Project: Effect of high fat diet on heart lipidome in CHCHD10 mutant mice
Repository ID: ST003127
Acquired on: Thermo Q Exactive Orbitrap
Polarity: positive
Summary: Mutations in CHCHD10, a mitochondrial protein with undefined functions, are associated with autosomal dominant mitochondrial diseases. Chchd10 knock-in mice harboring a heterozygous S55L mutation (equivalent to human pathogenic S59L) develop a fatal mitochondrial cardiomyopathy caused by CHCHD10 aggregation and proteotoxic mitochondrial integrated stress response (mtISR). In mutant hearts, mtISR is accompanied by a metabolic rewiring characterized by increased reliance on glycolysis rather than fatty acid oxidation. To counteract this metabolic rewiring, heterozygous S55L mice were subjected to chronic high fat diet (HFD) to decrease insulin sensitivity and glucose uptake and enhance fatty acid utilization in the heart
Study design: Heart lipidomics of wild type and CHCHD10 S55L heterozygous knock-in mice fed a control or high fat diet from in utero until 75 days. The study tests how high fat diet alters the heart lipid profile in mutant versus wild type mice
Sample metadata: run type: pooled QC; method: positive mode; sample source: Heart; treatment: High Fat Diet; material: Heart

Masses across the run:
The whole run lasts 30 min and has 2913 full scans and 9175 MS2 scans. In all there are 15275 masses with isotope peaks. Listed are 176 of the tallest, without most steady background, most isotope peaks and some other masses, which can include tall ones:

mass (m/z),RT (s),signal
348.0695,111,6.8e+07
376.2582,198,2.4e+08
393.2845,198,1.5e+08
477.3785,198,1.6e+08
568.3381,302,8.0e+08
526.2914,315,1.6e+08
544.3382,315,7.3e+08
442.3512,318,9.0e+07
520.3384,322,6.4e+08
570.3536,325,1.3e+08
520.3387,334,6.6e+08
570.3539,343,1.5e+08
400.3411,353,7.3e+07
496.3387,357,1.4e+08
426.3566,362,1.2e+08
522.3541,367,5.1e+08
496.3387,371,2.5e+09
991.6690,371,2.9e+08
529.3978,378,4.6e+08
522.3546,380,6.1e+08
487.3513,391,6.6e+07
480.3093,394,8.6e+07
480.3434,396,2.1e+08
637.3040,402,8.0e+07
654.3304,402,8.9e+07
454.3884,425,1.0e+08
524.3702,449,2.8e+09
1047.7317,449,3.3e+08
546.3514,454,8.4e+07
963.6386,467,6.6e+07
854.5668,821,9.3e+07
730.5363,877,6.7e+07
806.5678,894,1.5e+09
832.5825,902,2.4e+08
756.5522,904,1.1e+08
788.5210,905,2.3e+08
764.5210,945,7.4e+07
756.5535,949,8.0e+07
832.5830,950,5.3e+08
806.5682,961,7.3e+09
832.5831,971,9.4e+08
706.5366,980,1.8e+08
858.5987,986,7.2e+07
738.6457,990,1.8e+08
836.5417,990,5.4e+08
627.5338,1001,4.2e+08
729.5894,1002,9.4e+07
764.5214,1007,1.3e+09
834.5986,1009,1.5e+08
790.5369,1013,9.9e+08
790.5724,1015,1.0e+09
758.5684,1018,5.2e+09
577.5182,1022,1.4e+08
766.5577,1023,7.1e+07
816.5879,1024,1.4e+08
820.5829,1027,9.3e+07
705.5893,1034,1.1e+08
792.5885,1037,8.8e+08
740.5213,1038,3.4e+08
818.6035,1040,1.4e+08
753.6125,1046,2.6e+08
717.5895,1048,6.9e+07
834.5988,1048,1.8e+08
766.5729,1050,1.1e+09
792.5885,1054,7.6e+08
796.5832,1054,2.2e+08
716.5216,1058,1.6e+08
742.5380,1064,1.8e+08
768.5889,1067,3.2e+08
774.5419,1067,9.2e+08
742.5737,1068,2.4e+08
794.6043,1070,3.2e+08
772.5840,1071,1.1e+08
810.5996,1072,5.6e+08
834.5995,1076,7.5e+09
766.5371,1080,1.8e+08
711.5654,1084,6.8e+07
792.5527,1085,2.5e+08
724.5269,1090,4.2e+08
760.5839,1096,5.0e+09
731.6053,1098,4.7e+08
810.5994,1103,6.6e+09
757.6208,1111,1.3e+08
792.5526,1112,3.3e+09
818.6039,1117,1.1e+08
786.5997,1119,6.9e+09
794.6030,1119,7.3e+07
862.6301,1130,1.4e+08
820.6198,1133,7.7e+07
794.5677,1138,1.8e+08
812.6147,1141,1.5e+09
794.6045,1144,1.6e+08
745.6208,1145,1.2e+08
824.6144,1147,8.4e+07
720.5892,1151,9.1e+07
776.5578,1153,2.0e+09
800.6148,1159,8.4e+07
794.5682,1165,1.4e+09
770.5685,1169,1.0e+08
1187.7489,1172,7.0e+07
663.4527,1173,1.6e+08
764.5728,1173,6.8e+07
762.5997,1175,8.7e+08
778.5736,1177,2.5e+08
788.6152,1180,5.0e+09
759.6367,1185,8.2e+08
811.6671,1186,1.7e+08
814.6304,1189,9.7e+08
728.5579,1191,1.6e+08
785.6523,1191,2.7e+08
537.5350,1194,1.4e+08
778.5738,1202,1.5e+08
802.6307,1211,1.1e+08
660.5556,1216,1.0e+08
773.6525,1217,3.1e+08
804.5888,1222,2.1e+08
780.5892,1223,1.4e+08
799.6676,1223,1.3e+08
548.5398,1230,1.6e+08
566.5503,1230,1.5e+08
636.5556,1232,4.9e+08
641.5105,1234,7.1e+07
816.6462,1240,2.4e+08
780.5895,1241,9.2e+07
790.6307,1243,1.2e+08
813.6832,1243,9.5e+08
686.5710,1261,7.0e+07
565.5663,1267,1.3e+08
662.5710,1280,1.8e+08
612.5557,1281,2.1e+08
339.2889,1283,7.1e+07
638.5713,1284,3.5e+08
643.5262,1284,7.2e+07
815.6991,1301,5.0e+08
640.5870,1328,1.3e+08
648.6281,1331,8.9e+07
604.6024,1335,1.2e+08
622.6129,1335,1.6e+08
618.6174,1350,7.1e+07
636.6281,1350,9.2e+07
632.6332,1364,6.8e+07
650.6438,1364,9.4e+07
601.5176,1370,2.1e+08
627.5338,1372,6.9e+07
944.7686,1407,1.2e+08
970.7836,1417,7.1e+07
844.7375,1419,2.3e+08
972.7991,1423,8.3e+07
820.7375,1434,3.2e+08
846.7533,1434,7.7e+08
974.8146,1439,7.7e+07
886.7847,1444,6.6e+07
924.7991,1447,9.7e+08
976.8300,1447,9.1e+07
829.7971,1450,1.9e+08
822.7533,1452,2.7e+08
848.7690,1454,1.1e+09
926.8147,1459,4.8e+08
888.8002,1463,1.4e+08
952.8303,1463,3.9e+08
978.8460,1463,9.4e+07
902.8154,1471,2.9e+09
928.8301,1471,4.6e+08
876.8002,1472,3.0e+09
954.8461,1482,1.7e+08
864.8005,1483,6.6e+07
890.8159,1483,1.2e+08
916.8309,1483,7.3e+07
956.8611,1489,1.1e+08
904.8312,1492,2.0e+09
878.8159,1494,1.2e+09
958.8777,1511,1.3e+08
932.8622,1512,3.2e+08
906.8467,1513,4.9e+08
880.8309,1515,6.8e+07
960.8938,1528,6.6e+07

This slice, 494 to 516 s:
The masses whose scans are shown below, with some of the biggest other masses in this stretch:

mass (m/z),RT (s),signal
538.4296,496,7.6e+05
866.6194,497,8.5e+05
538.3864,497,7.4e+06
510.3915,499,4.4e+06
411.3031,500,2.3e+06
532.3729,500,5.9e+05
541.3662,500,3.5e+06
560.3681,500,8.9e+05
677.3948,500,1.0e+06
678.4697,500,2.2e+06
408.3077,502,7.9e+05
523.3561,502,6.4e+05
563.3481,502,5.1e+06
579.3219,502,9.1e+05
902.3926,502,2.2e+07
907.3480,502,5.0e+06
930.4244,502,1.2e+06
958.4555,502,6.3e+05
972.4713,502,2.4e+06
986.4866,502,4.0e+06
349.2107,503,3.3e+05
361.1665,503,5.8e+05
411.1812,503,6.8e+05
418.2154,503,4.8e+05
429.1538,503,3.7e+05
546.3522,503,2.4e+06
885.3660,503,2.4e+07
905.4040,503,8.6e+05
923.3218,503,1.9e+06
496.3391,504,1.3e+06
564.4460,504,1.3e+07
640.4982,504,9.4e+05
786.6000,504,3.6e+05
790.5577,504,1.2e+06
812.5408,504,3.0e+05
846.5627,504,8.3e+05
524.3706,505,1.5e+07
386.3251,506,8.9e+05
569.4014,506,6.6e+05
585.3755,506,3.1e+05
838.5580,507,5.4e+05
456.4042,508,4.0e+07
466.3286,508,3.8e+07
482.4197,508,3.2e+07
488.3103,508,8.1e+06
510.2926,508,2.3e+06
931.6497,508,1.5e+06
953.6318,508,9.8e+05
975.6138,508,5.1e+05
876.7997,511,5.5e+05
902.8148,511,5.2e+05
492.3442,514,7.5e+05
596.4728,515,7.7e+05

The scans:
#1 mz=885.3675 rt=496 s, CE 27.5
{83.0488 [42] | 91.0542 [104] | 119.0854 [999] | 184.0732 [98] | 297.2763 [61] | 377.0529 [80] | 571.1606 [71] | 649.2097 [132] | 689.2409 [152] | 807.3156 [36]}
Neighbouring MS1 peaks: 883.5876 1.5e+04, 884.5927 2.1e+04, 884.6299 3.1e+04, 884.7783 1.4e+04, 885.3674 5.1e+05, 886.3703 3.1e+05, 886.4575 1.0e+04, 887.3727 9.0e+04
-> Tentatively CC(C)(c1ccccc1)c1ccc(OP2(=O)OCC3(CO2)COP(=O)(Oc2ccc(C(C)(C)c4ccccc4)cc2C(C)(C)c2ccccc2)OC3)c(C(C)(C)c2ccccc2)c1 (C53H58O8P2, [M+H]+). This scan alone may not settle the call. (p = 0.52).
Fragment ions:
- 83.0488 C5H7O+
- 91.0542 C7H7+
- 119.0854 C9H11+
- 571.1606 C36H29O3P2+
- 649.2097 C35H39O8P2+
- 689.2409 C38H43O8P2+ loss of C15H16
Structure candidates for C53H58O8P2 [M+H]+, most likely first:
- CC(C)(c1ccccc1)c1ccc(OP2(=O)OCC3(CO2)COP(=O)(Oc2ccc(C(C)(C)c4ccccc4)cc2C(C)(C)c2ccccc2)OC3)c(C(C)(C)c2ccccc2)c1 (0.52)
- not listed (0.48)

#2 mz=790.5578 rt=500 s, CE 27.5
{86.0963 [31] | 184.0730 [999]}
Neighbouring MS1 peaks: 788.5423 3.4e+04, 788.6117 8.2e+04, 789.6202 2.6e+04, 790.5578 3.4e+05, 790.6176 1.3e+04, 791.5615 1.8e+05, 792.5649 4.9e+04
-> Likely the lipid PC 34:2;O2 (C42H80NO10P, [M+H]+). (p = 0.81)

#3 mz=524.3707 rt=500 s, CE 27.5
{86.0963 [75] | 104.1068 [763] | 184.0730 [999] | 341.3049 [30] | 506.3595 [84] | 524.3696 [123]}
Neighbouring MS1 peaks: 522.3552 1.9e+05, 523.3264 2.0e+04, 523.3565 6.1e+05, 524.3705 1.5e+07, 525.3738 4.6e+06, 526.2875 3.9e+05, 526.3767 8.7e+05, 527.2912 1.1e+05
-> lysophosphatidylcholine; LPC 18:0; C26H54NO7P; [M+H]+.
Fragment ions:
- 86.0963 C5H12N+
- 104.1068 C5H14NO+
- 506.3595 C26H53NO6P+ loss of H2O
- 524.3696 C26H55NO7P+ (precursor)

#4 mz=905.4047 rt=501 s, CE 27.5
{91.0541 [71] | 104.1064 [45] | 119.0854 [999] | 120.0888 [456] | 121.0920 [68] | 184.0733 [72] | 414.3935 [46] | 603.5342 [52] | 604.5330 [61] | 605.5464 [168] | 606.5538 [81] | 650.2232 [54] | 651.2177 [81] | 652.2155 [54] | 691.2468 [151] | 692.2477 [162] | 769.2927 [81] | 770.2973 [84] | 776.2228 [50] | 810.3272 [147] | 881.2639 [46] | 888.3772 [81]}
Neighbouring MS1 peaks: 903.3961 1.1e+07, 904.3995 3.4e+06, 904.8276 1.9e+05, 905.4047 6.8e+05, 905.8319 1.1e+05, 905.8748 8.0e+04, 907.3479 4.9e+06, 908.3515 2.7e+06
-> By mass alone: 119.0854 C9H11+, 91.0541 C7H7+.

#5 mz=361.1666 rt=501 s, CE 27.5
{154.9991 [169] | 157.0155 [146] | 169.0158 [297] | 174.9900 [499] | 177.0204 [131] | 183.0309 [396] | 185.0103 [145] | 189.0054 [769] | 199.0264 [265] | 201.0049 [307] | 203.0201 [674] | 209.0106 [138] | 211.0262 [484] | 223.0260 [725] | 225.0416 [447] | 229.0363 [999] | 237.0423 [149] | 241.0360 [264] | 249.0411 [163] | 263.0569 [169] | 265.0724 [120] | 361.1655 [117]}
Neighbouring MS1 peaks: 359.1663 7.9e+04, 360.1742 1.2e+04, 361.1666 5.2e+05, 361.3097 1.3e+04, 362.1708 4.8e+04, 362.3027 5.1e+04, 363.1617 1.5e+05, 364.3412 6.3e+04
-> Likely metal adduct ion. (p = 0.87)

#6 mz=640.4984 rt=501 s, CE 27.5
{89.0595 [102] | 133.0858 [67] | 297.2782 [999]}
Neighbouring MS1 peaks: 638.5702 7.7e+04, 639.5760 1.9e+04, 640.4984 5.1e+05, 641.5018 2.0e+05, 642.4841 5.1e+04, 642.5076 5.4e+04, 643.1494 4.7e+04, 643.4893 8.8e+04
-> Ion C33H70NO10+, likely [M+NH4]+ of C33H66O10; structure open. (p = 0.88). Likely class: Fatty Acyls.
Fragment ions:
- 89.0595 C4H9O2+
- 133.0858 C6H13O3+
- 297.2782 C19H37O2+
Structure candidates for C33H66O10 [M+NH4]+, most likely first:
- CCCCCCCCCCCCCCCCC(=O)OCCOCCOCCOCCOCCOCCOCCOCCO (in silico) (0.20)
- not listed (0.80)

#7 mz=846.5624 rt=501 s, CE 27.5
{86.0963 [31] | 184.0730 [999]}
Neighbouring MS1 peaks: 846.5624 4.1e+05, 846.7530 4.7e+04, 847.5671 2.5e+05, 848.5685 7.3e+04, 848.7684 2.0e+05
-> Likely the lipid PC 40:8;O (C48H80NO9P, [M+H]+). (p = 0.72)

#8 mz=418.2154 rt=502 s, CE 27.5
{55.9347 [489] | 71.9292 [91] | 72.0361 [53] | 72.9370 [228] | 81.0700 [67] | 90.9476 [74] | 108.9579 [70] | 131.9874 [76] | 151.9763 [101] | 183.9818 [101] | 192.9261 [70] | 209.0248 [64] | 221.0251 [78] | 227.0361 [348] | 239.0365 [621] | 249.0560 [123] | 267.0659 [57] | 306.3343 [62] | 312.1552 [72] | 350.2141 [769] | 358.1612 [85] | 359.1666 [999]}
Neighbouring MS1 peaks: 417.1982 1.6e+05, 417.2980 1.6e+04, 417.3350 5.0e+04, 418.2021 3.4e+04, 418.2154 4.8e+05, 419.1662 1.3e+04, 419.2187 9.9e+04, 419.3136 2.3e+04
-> By mass alone: 81.0700 C6H9+. Ranked ion formulas (unconfirmed): C22H32N3O3S+, score 0.49.

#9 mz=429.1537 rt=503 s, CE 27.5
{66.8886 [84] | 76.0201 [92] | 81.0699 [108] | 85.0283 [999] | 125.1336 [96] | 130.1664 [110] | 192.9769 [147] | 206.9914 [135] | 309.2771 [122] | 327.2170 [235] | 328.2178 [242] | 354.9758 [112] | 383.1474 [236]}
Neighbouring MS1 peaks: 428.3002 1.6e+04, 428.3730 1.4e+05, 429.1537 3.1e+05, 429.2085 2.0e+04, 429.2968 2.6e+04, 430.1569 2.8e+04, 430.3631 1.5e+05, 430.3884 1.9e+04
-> Losses from the precursor: CH2O2 to 383.1474. By mass alone: 85.0283 C4H5O2+, 81.0699 C6H9+. Ranked ion formulas (unconfirmed): C23H25O8+, score 0.46.

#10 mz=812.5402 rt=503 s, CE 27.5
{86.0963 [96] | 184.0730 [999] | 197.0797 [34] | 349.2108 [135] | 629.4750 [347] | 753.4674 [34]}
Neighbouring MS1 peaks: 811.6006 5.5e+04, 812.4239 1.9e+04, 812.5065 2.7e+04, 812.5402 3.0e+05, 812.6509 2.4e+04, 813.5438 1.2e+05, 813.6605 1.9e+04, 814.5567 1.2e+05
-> Comes out with scan 2, and the two masses fit one molecule, C42H80NO10P, as [M+H]+ there and [M+Na]+ here. That would make the ion C42H80NNaO10P+.
Fragment ions:
- 86.0963 C5H12N+
- 349.2108 C15H35NaO5P+

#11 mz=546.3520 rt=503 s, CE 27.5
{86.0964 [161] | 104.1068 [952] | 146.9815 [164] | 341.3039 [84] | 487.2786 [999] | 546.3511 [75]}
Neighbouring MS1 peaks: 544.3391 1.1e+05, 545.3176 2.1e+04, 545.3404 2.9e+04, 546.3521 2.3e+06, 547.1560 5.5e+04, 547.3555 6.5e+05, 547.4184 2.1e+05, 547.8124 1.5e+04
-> Lipid LPC 18:0 (C26H54NO7P, [M+Na]+), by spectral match.
Fragment ions:
- 86.0964 C5H12N+
- 104.1068 C5H14NO+
- 146.9815 C2H5NaO4P+
- 341.3039 C21H41O3+
- 487.2786 C23H45NaO7P+ loss of C3H9N
- 546.3511 C26H54NNaO7P+ (precursor)

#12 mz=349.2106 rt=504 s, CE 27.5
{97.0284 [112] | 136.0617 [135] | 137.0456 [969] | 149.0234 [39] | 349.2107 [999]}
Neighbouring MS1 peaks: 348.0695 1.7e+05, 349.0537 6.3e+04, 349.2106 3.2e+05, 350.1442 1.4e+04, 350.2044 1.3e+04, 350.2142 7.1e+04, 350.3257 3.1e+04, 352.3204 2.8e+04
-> By mass alone: 137.0456 C5H5N4O+, 136.0617 C5H6N5+, 97.0284 C5H5O2+.

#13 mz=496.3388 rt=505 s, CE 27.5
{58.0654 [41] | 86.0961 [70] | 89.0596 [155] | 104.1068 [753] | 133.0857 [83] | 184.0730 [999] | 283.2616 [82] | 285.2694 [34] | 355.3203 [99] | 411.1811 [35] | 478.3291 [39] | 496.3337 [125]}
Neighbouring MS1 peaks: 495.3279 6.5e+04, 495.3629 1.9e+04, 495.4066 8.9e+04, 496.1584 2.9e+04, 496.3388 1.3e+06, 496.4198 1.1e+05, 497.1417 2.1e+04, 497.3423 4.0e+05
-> Composition C24H51NO7P+; not identified further. (p = 1.00). Likely class: Glycerophospholipids.
Fragment ions:
- 58.0654 C3H8N+
- 86.0961 C5H12N+
- 104.1068 C5H14NO+
- 355.3203 C22H43O3+ loss of C2H8NO4P
- 496.3337 C24H51NO7P+ (precursor)

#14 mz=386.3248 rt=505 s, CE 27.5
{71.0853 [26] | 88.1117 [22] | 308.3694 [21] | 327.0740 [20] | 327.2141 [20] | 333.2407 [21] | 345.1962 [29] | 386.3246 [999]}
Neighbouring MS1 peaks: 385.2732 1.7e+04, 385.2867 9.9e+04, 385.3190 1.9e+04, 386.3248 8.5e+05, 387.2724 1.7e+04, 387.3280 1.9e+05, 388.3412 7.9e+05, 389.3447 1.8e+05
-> Composition C22H44NO4+; not identified further. This scan alone may not settle the call.

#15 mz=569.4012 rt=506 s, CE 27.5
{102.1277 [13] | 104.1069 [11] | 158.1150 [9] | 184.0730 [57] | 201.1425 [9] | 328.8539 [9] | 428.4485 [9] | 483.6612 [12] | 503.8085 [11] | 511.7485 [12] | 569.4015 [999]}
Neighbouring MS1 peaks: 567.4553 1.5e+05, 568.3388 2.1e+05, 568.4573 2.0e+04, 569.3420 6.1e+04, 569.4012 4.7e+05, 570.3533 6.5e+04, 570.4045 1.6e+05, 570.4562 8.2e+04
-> By mass alone: 104.1069 C5H14NO+, 102.1277 C6H16N+. Possible markers: 104.1069 (choline).

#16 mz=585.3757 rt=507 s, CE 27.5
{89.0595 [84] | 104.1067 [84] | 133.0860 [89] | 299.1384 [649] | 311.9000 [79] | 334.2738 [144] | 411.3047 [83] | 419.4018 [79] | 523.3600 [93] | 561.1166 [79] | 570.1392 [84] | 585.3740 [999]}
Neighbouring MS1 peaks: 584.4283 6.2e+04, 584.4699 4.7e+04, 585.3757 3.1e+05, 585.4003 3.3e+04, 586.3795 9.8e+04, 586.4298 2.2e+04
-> Composition C30H58KO8+; not identified further. Another ion of the same compound would help confirm this.

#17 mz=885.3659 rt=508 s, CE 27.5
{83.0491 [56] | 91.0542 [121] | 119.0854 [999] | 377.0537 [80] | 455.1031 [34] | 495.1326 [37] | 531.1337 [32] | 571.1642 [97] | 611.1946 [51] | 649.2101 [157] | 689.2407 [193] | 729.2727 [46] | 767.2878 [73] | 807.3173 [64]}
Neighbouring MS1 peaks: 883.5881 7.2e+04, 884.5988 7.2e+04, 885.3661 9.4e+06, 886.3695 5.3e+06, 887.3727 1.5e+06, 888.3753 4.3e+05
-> Tentatively CC(C)(c1ccccc1)c1ccc(OP2(=O)OCC3(CO2)COP(=O)(Oc2ccc(C(C)(C)c4ccccc4)cc2C(C)(C)c2ccccc2)OC3)c(C(C)(C)c2ccccc2)c1 (C53H58O8P2, [M+H]+). (p = 0.56).
Fragment ions:
- 83.0491 C5H7O+
- 91.0542 C7H7+
- 119.0854 C9H11+
- 377.0537 C14H19O8P2+
- 611.1946 C32H37O8P2+
- 649.2101 C35H39O8P2+
- 689.2407 C38H43O8P2+ loss of C15H16
- 729.2727 C41H47O8P2+ loss of C12H12
- 767.2878 C44H49O8P2+ loss of C9H10
- 807.3173 C47H53O8P2+ loss of C6H6
Structure candidates for C53H58O8P2 [M+H]+, most likely first:
- CC(C)(c1ccccc1)c1ccc(OP2(=O)OCC3(CO2)COP(=O)(Oc2ccc(C(C)(C)c4ccccc4)cc2C(C)(C)c2ccccc2)OC3)c(C(C)(C)c2ccccc2)c1 (0.56)
- not listed (0.44)

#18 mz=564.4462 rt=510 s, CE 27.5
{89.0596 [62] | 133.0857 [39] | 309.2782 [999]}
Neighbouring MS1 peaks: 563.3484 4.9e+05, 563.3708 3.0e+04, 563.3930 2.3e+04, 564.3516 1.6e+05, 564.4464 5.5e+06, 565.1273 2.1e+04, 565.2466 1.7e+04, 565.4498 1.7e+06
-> Comes out with scan 16, and together they fit one molecule, C30H58O8, as [M+K]+ there and [M+NH4]+ here. [M+NH4]+ of C30H58O8; probably CCCCCCCCC=CCCCCCCCC(=O)OCCOCCOCCOCCOCCOCCO or a near isomer. (p = 0.72).
Fragment ions:
- 309.2782 C20H37O2+

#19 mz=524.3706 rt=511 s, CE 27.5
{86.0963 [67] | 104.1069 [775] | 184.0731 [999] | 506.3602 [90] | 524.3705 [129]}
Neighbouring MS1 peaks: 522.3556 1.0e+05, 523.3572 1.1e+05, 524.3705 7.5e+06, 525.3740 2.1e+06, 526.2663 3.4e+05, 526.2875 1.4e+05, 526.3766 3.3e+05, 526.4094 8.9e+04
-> Lipid: LPC 18:0 (C26H54NO7P, [M+H]+).
Fragment ions:
- 86.0963 C5H12N+
- 104.1069 C5H14NO+
- 506.3602 C26H53NO6P+ loss of H2O
- 524.3705 C26H55NO7P+ (precursor)

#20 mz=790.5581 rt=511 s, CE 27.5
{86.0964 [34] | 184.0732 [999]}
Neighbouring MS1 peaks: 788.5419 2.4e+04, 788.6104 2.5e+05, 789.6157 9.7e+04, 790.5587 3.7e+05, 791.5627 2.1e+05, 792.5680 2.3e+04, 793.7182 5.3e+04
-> Ion C42H81NO10P+, likely [M+H]+ of C42H80NO10P; structure open. (p = 0.94) Likely class: Glycerophospholipids.

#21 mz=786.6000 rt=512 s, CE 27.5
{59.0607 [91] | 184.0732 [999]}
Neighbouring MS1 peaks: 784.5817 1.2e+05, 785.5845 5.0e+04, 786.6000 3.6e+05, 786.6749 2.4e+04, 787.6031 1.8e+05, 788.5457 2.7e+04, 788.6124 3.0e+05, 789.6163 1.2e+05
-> [M+H]+ of PC 36:2, C44H84NO8P (rule-based lipid annotation). Sum composition; the individual chains are not resolved.

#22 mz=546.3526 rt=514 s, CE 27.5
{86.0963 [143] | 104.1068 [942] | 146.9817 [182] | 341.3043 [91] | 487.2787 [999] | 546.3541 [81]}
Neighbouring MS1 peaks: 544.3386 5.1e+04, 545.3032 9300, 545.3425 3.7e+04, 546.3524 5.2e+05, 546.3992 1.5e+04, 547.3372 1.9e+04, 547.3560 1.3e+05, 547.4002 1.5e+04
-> LPC 18:0, C26H54NO7P, [M+Na]+ (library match). Class: lysophosphatidylcholine.
Fragment ions:
- 86.0963 C5H12N+
- 104.1068 C5H14NO+
- 146.9817 C2H5NaO4P+
- 341.3043 C21H41O3+
- 487.2787 C23H45NaO7P+ loss of C3H9N
- 546.3541 C26H54NNaO7P+ (precursor)

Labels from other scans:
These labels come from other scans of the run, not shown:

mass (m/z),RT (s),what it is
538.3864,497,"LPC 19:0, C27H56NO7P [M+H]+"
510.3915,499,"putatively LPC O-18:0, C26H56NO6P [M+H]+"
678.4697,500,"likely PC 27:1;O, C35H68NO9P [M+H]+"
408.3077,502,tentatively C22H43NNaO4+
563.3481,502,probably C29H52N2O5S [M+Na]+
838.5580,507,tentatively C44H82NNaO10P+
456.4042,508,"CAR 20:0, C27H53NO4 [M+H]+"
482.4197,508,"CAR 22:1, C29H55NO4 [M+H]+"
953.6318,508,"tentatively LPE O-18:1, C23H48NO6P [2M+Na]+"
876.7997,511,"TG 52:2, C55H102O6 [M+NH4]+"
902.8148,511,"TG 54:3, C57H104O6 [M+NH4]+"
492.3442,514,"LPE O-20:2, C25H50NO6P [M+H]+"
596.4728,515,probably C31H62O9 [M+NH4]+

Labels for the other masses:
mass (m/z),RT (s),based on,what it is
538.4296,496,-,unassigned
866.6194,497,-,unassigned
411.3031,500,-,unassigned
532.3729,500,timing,probably [M+Na]+ of the molecule that gives 510.3915 (putatively LPC O-18:0)
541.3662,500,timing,probably [M+H]+ of the molecule that gives 563.3481 (C29H52N2O5S)
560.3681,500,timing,probably [M+Na]+ of the molecule that gives 538.3864 (LPC 19:0)
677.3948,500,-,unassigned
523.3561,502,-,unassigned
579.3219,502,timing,probably [M+K]+ of the molecule that gives 563.3481 (C29H52N2O5S)
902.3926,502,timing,"probably [M+NH4]+ of the molecule that gives 885.3660 (C53H58O8P2), usually a lab contaminant"
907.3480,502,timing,"probably [M+Na]+ of the molecule that gives 885.3660 (C53H58O8P2), usually a lab contaminant"
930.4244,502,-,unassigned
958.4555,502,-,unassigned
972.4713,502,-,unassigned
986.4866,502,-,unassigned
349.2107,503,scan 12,unassigned
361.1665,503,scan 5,probably a metal adduct ion
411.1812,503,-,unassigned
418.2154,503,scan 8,unassigned
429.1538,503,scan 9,unassigned
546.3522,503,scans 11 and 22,"putatively LPC 18:0, C26H54NO7P [M+Na]+"
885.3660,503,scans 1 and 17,"tentatively CC(C)(c1ccccc1)c1ccc(OP2(=O)OCC3(CO2)COP(=O)(Oc2ccc(C(C)(C)c4ccccc4)cc2C(C)(C)c2ccccc2)OC3)c(C(C)(C)c2ccccc2)c1, C53H58O8P2 [M+H]+, usually a lab contaminant"
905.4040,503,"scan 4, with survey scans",probably an isotope peak of 902.3926
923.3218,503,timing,"probably [M+K]+ of the molecule that gives 885.3660 (C53H58O8P2), usually a lab contaminant"
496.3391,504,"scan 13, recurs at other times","C24H51NO7P+ (perhaps background, or a peak's tail)"
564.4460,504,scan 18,"likely CCCCCCCCC=CCCCCCCCC(=O)OCCOCCOCCOCCOCCOCCO or an isomer, C30H58O8 [M+NH4]+, usually a lab contaminant"
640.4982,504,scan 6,probably C33H66O10 [M+NH4]+
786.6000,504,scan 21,"PC 36:2, C44H84NO8P [M+H]+"
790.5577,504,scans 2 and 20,"likely PC 34:2;O2, C42H80NO10P [M+H]+"
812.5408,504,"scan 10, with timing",probably [M+Na]+ of the molecule that gives 790.5577 (likely PC 34:2;O2)
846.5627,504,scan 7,"likely PC 40:8;O, C48H80NO9P [M+H]+"
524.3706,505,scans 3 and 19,"LPC 18:0, C26H54NO7P [M+H]+"
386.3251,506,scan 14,probably C22H44NO4+
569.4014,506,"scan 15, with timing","probably [M+Na]+ of the molecule that gives 564.4460 (likely CCCCCCCCC=CCCCCCCCC(=O)OCCOCCOCCOCCOCCOCCO or an isomer), usually a lab contaminant"
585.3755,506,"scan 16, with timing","probably [M+K]+ of the molecule that gives 564.4460 (likely CCCCCCCCC=CCCCCCCCC(=O)OCCOCCOCCOCCOCCOCCO or an isomer), usually a lab contaminant"
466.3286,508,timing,probably [M+H]+ of the molecule that gives 953.6318 (tentatively LPE O-18:1)
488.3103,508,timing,probably [M+Na]+ of the molecule that gives 953.6318 (tentatively LPE O-18:1)
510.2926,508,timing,probably [M+2Na-H]+ of the molecule that gives 953.6318 (tentatively LPE O-18:1)
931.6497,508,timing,probably [2M+H]+ of the molecule that gives 953.6318 (tentatively LPE O-18:1)
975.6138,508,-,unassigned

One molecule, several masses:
- At 497 s, 2 masses probably come from one molecule, LPC 19:0 (C27H56NO7P): 538.3864 [M+H]+ and 560.3681 [M+Na]+.
- At 499 s, 2 masses probably come from one molecule, putatively LPC O-18:0 (C26H56NO6P): 510.3915 [M+H]+ and 532.3729 [M+Na]+.
- At 502 s, 3 masses probably come from one molecule, C29H52N2O5S: 563.3481 [M+Na]+, 541.3662 [M+H]+ and 579.3219 [M+K]+.
- At 503 s, 4 masses probably come from one molecule, tentatively CC(C)(c1ccccc1)c1ccc(OP2(=O)OCC3(CO2)COP(=O)(Oc2ccc(C(C)(C)c4ccccc4)cc2C(C)(C)c2ccccc2)OC3)c(C(C)(C)c2ccccc2)c1 (C53H58O8P2), usually a lab contaminant: 885.3660 [M+H]+, 907.3480 [M+Na]+, 902.3926 [M+NH4]+ and 923.3218 [M+K]+.
- At 504 s, 3 masses probably come from one molecule, likely CCCCCCCCC=CCCCCCCCC(=O)OCCOCCOCCOCCOCCOCCO or an isomer (C30H58O8), usually a lab contaminant: 564.4460 [M+NH4]+, 569.4014 [M+Na]+ and 585.3755 [M+K]+.
- At 504 s, 2 masses probably come from one molecule, likely PC 34:2;O2 (C42H80NO10P): 790.5577 [M+H]+ and 812.5408 [M+Na]+.
- At 508 s, 5 masses probably come from one molecule, tentatively LPE O-18:1 (C23H48NO6P): 953.6318 [2M+Na]+, 466.3286 [M+H]+, 488.3103 [M+Na]+, 510.2926 [M+2Na-H]+ and 931.6497 [2M+H]+.